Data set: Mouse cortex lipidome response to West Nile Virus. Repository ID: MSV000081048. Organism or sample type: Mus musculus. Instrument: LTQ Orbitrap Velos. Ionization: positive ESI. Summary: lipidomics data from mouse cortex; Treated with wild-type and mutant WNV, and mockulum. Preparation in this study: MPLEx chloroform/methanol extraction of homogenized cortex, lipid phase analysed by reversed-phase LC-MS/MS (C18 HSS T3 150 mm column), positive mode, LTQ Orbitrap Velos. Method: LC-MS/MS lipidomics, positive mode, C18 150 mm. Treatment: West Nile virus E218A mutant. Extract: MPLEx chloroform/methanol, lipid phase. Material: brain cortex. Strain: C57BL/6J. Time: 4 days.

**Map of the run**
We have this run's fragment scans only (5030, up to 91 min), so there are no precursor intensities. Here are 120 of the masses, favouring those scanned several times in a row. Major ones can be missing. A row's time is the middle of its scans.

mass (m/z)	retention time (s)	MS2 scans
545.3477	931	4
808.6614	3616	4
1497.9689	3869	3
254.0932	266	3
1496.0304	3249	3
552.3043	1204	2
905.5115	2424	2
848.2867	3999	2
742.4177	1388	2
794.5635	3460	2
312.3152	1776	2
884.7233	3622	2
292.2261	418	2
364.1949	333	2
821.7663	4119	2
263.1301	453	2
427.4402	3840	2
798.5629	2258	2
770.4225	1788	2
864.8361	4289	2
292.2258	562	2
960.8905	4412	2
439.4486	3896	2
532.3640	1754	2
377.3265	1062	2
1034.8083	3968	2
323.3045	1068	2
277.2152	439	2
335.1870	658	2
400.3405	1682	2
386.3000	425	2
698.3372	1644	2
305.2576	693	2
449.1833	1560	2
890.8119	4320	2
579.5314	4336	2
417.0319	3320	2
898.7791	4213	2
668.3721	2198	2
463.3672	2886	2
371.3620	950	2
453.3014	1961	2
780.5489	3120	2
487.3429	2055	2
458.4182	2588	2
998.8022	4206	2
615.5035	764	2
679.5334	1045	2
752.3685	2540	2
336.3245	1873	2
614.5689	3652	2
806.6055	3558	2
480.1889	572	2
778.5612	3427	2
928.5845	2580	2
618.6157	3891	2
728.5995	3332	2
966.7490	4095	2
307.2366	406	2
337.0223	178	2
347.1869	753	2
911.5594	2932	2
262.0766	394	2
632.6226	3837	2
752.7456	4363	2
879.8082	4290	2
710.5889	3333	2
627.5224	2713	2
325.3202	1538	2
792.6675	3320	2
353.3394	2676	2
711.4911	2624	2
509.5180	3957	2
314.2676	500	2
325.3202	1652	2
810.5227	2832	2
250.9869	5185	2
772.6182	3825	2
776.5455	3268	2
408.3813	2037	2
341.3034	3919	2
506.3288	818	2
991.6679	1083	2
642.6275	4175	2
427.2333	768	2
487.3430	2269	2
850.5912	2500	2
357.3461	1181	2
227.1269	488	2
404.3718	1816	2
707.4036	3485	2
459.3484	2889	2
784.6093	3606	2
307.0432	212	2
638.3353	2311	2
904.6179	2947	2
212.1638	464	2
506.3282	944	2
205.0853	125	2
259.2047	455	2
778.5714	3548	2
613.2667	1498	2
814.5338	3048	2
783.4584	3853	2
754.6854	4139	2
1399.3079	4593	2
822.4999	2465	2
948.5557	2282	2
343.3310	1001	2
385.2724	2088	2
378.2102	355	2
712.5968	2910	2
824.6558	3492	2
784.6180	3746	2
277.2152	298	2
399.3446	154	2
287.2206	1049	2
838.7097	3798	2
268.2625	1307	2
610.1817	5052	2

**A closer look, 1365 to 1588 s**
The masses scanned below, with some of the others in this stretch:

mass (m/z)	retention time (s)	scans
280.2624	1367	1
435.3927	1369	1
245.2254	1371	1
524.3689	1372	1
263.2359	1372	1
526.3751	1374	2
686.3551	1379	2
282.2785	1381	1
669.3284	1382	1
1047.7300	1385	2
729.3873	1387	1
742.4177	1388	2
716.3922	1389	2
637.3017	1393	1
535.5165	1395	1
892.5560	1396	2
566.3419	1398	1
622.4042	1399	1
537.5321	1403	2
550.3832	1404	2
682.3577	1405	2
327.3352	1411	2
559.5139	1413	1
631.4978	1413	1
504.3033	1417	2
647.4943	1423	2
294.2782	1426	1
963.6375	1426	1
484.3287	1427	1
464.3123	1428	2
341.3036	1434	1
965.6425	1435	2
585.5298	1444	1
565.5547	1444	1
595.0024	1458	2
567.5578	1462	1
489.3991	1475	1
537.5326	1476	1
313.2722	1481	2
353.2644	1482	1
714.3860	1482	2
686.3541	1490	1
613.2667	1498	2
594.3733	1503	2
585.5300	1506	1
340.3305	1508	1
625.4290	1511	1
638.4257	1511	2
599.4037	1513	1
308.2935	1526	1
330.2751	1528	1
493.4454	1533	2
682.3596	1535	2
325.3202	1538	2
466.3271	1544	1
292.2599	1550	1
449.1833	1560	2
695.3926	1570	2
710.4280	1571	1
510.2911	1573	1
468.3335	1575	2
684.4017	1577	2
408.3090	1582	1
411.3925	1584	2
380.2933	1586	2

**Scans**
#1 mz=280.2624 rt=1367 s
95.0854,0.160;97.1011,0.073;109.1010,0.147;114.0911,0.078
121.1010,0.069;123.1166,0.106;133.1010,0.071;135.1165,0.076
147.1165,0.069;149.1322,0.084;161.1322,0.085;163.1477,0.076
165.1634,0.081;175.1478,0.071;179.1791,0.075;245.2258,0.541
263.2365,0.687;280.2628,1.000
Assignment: A weak lead: FA 18:2 amide, C18H33NO, [M+H]+.
Assigned peaks:
- 280.2628 = C18H34NO+ (precursor)
- 263.2365 = C18H31O+ loss of NH3
- 245.2258 = C18H29+ loss of H2O + NH3
- 179.1791 = C13H23+
- 165.1634 = C12H21+
- 163.1477 = C12H19+
- 149.1322 = C11H17+
- 147.1165 = C11H15+
- 135.1165 = C10H15+
- 133.1010 = C10H13+
- 123.1166 = C9H15+
- 121.1010 = C9H13+
- 114.0911 = C6H12NO+
- 109.1010 = C8H13+
- 97.1011 = C7H13+
- 95.0854 = C7H11+

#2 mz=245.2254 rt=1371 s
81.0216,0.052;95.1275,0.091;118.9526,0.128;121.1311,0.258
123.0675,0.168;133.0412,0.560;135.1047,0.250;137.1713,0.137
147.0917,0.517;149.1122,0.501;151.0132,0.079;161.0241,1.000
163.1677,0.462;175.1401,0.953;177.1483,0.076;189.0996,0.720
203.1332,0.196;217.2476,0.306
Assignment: The ion is C18H29+. This scan alone may not settle the call. Much of the strong signal is not assigned to this ion.

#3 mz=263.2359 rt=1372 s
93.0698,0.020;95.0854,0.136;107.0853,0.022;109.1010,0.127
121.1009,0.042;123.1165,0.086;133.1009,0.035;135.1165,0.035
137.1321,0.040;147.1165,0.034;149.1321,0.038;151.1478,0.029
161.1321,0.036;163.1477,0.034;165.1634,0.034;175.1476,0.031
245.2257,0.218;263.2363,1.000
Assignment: The ion is C18H31O+. Class: Fatty Acyls.
Assigned peaks:
- 263.2363 = C18H31O+ (precursor)
- 245.2257 = C18H29+ loss of H2O
- 175.1476 = C13H19+ loss of C5H12O
- 165.1634 = C12H21+ loss of C6H10O
- 163.1477 = C12H19+
- 161.1321 = C12H17+
- 151.1478 = C11H19+
- 149.1321 = C11H17+
- 147.1165 = C11H15+
- 137.1321 = C10H17+
- 135.1165 = C10H15+
- 133.1009 = C10H13+
- 123.1165 = C9H15+
- 121.1009 = C9H13+
- 109.1010 = C8H13+
- 107.0853 = C8H11+
- 95.0854 = C7H11+
- 93.0698 = C7H9+

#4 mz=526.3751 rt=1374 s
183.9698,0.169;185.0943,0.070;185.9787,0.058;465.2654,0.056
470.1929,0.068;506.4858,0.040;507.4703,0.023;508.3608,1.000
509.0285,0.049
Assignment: Tentative composition C26H55NO7P+. What was isolated is the M+2 isotope of that ion.

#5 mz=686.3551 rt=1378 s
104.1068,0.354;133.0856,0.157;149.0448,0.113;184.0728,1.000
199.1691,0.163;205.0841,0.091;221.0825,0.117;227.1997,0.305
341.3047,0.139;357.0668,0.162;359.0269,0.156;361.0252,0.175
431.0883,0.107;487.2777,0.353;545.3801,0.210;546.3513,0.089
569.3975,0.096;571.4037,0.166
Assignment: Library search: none. No confident formula. Fragments with one fitting formula: 133.0856 C6H13O3+, 104.1068 C5H14NO+. Often a marker: 133.0856 (polyethylene glycol unit), 104.1068 (choline); isomers are possible.

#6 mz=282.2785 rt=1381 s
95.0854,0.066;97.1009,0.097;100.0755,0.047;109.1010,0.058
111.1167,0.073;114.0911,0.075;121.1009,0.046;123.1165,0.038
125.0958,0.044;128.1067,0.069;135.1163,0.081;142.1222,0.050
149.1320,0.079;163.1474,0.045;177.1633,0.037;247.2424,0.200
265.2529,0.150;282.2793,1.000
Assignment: A weak lead: FA 18:1 amide, C18H35NO, [M+H]+.
Assigned peaks:
- 282.2793 = C18H36NO+ (precursor)
- 265.2529 = C18H33O+ loss of NH3
- 247.2424 = C18H31+ loss of H2O + NH3
- 149.1320 = C11H17+
- 142.1222 = C8H16NO+
- 135.1163 = C10H15+
- 128.1067 = C7H14NO+
- 125.0958 = C8H13O+
- 123.1165 = C9H15+
- 121.1009 = C9H13+
- 114.0911 = C6H12NO+
- 111.1167 = C8H15+
- 109.1010 = C8H13+
- 100.0755 = C5H10NO+
- 97.1009 = C7H13+
- 95.0854 = C7H11+

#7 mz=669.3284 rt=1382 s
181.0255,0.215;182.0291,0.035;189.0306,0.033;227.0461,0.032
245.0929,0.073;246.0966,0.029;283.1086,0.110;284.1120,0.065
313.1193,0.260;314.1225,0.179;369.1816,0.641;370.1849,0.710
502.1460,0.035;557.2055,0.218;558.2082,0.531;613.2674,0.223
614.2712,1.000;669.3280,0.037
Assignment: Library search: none. Candidate ion formulas, none certain: C41H46N2NaO5+, score 0.21. Neutral losses: C4H8 to 613.2674.

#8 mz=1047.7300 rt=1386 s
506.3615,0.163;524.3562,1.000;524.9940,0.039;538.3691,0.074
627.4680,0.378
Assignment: The ion is C52H109N2O14P2+. This scan alone may not settle the call. Much of the strong signal is not assigned to this ion.

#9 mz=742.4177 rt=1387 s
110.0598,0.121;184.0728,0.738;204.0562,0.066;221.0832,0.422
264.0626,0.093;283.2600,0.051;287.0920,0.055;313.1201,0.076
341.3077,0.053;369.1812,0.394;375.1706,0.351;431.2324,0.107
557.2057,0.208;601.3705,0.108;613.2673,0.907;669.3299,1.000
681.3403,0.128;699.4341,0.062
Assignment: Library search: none. No confident formula. Fragments with one fitting formula: 110.0598 C6H8NO+.

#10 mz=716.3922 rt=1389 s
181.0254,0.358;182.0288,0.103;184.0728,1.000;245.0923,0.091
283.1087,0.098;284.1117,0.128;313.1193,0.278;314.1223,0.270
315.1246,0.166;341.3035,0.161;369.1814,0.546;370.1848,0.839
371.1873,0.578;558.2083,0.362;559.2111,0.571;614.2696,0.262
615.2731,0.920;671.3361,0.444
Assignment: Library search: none. No confident formula. Neutral losses: C2H7N to 671.3361.

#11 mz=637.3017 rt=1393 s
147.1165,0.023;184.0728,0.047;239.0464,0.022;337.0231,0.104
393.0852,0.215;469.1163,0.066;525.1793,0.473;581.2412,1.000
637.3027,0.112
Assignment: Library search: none. Candidate ion formulas, none certain: C27H50NaO15+, score 0.72. Top candidate: [M+Na]+ of C27H50O15. Assuming C27H50NaO15+: fragment formulas: 581.2412 C23H42NaO15+, 525.1793 C19H34NaO15+, 469.1163 C15H26NaO15+, 393.0852 C11H21O15+. Neutral losses: C4H8 to 581.2412.

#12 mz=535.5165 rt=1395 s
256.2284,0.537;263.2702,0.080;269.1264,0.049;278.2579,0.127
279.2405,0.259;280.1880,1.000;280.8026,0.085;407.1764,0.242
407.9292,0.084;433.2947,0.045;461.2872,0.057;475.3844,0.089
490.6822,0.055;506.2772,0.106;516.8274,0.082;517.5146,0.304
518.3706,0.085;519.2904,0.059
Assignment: The ion is C34H67N2O2+. This scan alone may not settle the call.

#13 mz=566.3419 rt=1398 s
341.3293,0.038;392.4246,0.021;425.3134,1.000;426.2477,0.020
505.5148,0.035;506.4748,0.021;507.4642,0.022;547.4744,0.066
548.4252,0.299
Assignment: A weak lead: PE 22:1;O, C27H52NO9P, [M+H]+. This scan alone may not settle the call.
Assigned peaks:
- 425.3134 = C24H43NO5+•

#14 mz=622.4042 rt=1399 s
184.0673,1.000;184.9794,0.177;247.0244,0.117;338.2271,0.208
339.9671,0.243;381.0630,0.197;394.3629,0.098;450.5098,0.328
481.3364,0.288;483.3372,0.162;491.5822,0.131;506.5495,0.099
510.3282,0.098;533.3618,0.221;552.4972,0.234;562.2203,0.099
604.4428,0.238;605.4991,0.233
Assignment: Tentative composition C31H61NO9P+.

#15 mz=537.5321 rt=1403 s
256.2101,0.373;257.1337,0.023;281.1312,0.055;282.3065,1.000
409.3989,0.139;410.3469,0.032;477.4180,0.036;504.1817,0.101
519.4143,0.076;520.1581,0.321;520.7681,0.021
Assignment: Tentative composition C34H69N2O2+. This scan alone may not settle the call. Much of the strong signal is not assigned to this ion.

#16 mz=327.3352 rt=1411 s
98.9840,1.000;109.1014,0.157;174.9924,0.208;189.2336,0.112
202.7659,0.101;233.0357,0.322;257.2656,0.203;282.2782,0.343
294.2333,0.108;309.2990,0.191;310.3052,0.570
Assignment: The ion is C20H43N2O+. This scan alone may not settle the call.

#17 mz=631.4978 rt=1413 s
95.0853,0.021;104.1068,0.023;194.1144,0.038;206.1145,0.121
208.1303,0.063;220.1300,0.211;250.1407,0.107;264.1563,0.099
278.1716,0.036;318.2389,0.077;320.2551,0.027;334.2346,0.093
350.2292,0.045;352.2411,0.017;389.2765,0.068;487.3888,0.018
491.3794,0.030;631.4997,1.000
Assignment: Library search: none. No confident formula. Fragments with one fitting formula: 104.1068 C5H14NO+, 95.0853 C7H11+.

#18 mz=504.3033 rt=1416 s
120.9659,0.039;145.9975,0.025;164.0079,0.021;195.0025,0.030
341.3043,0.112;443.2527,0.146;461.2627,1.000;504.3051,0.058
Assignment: LPE 18:0, C23H48NO7P, [M+Na]+ (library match). Compound class: lysophosphatidylethanolamine.
Assigned peaks:
- 504.3051 = C23H48NNaO7P+ (precursor)
- 461.2627 = C21H43NaO7P+ loss of C2H5N
- 443.2527 = C21H41NaO6P+ loss of C2H7NO
- 341.3043 = C21H41O3+
- 195.0025 = C3H9NaO6P+
- 164.0079 = C2H8NNaO4P+
- 145.9975 = C2H6NNaO3P+

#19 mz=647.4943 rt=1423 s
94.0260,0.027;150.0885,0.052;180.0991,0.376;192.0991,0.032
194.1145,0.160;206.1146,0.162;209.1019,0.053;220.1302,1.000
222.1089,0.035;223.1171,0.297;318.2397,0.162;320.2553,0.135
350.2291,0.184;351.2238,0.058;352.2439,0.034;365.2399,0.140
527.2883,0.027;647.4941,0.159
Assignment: Tentative composition C36H68N2NaO6+.
Assigned peaks:
- 647.4941 = C36H68N2NaO6+ (precursor)
- 365.2399 = C18H34N2NaO4+
- 351.2238 = C17H32N2NaO4+
- 350.2291 = C18H33NNaO4+
- 320.2553 = C18H35NNaO2+
- 318.2397 = C18H33NNaO2+
- 223.1171 = C9H19O6+
- 220.1302 = C11H19NNaO2+
- 209.1019 = C8H17O6+
- 206.1146 = C10H17NNaO2+
- 194.1145 = C9H17NNaO2+
- 180.0991 = C8H15NNaO2+
- 150.0885 = C7H13NNaO+

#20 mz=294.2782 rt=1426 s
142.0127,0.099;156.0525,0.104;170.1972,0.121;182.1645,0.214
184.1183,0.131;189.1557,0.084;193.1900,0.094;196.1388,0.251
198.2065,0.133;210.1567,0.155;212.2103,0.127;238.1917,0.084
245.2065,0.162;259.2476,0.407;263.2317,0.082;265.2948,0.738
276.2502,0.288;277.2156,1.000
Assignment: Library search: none. No confident formula.

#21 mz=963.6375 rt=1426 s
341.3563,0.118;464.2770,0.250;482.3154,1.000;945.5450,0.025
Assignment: Tentative composition C46H97N2O14P2+. This scan alone may not settle the call.

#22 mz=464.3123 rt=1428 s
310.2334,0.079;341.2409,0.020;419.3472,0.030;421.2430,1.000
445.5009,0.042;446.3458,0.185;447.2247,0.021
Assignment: The ion is C23H47NO6P+. This scan alone may not settle the call. Much of the strong signal is not assigned to this ion.

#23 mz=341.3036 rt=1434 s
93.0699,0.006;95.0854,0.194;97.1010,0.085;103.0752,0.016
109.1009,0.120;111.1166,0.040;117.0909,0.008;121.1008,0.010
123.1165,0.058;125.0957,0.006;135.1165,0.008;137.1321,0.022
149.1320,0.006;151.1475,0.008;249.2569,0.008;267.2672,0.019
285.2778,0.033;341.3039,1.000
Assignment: The ion is C21H41O3+. Class: Glycerolipids.
Assigned peaks:
- 341.3039 = C21H41O3+ (precursor)
- 285.2778 = C18H37O2+ loss of C3H4O
- 267.2672 = C18H35O+ loss of C3H6O2
- 249.2569 = C18H33+ loss of C3H8O3
- 151.1475 = C11H19+
- 137.1321 = C10H17+
- 135.1165 = C10H15+
- 123.1165 = C9H15+
- 121.1008 = C9H13+
- 117.0909 = C6H13O2+
- 111.1166 = C8H15+
- 109.1009 = C8H13+
- 103.0752 = C5H11O2+
- 97.1010 = C7H13+
- 95.0854 = C7H11+

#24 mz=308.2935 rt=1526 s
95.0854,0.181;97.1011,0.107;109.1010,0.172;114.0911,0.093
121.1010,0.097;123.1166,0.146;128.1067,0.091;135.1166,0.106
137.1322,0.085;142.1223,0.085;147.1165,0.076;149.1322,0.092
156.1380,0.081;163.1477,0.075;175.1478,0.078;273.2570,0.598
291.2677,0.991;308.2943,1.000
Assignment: The ion is C20H38NO+.
Assigned peaks:
- 308.2943 = C20H38NO+ (precursor)
- 291.2677 = C20H35O+ loss of NH3
- 273.2570 = C20H33+ loss of H2O + NH3
- 163.1477 = C12H19+
- 156.1380 = C9H18NO+
- 149.1322 = C11H17+
- 147.1165 = C11H15+
- 142.1223 = C8H16NO+
- 137.1322 = C10H17+
- 135.1166 = C10H15+
- 128.1067 = C7H14NO+
- 123.1166 = C9H15+
- 121.1010 = C9H13+
- 114.0911 = C6H12NO+
- 109.1010 = C8H13+
- 97.1011 = C7H13+
- 95.0854 = C7H11+

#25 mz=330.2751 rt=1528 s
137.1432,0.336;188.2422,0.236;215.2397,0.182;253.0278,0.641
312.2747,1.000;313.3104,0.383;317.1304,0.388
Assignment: The ion is C20H37NNaO+. This ion alone may not settle the call.

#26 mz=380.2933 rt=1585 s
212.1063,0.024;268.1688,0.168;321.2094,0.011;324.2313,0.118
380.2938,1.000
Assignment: C26H38NO+; most likely C26H37NO as [M+H]+. No structure assigned.
Chance of each structure for C26H37NO [M+H]+:
- 22% 2-phenyl-N-(2,4,6-tritert-butylphenyl)acetamide, CC(C)(C)c1cc(C(C)(C)C)c(NC(=O)Cc2ccccc2)c(C(C)(C)C)c1
- 4% Cc1ccc(C(=O)Nc2c(C(C)(C)C)cc(C(C)(C)C)cc2C(C)(C)C)cc1 (in silico)
- 74% not listed
Assigned peaks:
- 380.2938 = C26H38NO+ (precursor)
- 324.2313 = C22H30NO+ loss of C4H8
- 268.1688 = C18H22NO+
- 212.1063 = C14H14NO+

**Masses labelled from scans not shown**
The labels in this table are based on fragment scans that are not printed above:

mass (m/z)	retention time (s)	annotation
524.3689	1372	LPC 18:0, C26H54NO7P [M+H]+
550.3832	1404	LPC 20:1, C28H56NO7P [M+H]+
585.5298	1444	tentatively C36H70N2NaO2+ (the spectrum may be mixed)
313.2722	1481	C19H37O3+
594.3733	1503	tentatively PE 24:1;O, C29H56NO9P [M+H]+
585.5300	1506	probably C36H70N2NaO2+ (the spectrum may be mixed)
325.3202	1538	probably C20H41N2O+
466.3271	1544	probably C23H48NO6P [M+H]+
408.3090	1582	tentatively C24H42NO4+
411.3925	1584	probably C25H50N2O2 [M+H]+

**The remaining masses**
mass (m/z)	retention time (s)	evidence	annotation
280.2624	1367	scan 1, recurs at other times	tentatively FA 18:2 amide, C18H33NO [M+H]+ (perhaps background, or a peak's tail)
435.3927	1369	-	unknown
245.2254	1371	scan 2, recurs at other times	probably C18H29+ (the spectrum may be mixed) (perhaps background, or a peak's tail)
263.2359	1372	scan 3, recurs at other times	C18H31O+ (perhaps background, or a peak's tail)
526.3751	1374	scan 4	perhaps an isotope peak of C26H55NO7P+
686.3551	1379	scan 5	unknown
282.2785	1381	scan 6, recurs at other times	tentatively FA 18:1 amide, C18H35NO [M+H]+, usually a lab contaminant (perhaps background, or a peak's tail)
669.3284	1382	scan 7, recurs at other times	unknown (perhaps background, or a peak's tail)
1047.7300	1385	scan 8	probably C52H109N2O14P2+ (the spectrum may be mixed)
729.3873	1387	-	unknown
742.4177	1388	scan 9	unknown
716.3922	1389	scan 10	unknown
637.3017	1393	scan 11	unknown
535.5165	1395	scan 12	probably C34H67N2O2+
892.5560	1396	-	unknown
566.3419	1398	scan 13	tentatively PE 22:1;O, C27H52NO9P [M+H]+
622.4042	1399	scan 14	tentatively C31H61NO9P+
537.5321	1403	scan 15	tentatively C34H69N2O2+ (the spectrum may be mixed)
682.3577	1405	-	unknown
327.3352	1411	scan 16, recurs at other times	probably C20H43N2O+ (perhaps background, or a peak's tail)
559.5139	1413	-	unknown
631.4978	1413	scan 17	unknown
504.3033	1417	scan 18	putatively LPE 18:0, C23H48NO7P [M+Na]+
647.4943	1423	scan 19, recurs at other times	tentatively C36H68N2NaO6+ (perhaps background, or a peak's tail)
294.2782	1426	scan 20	unknown
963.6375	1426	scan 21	tentatively C46H97N2O14P2+
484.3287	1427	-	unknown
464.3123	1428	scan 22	probably C23H47NO6P+ (the spectrum may be mixed)
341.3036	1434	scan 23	C21H41O3+
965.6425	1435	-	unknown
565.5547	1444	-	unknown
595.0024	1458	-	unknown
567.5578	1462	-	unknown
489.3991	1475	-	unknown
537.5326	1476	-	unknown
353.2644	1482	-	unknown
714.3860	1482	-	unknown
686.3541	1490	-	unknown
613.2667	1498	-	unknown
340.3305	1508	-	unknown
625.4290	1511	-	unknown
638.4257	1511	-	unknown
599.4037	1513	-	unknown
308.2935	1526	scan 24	C20H38NO+
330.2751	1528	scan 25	probably C20H37NNaO+
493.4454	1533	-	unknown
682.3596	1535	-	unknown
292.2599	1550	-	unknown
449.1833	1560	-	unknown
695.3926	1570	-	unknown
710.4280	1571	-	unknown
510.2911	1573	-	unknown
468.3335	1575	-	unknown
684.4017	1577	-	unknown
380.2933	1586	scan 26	probably C26H37NO [M+H]+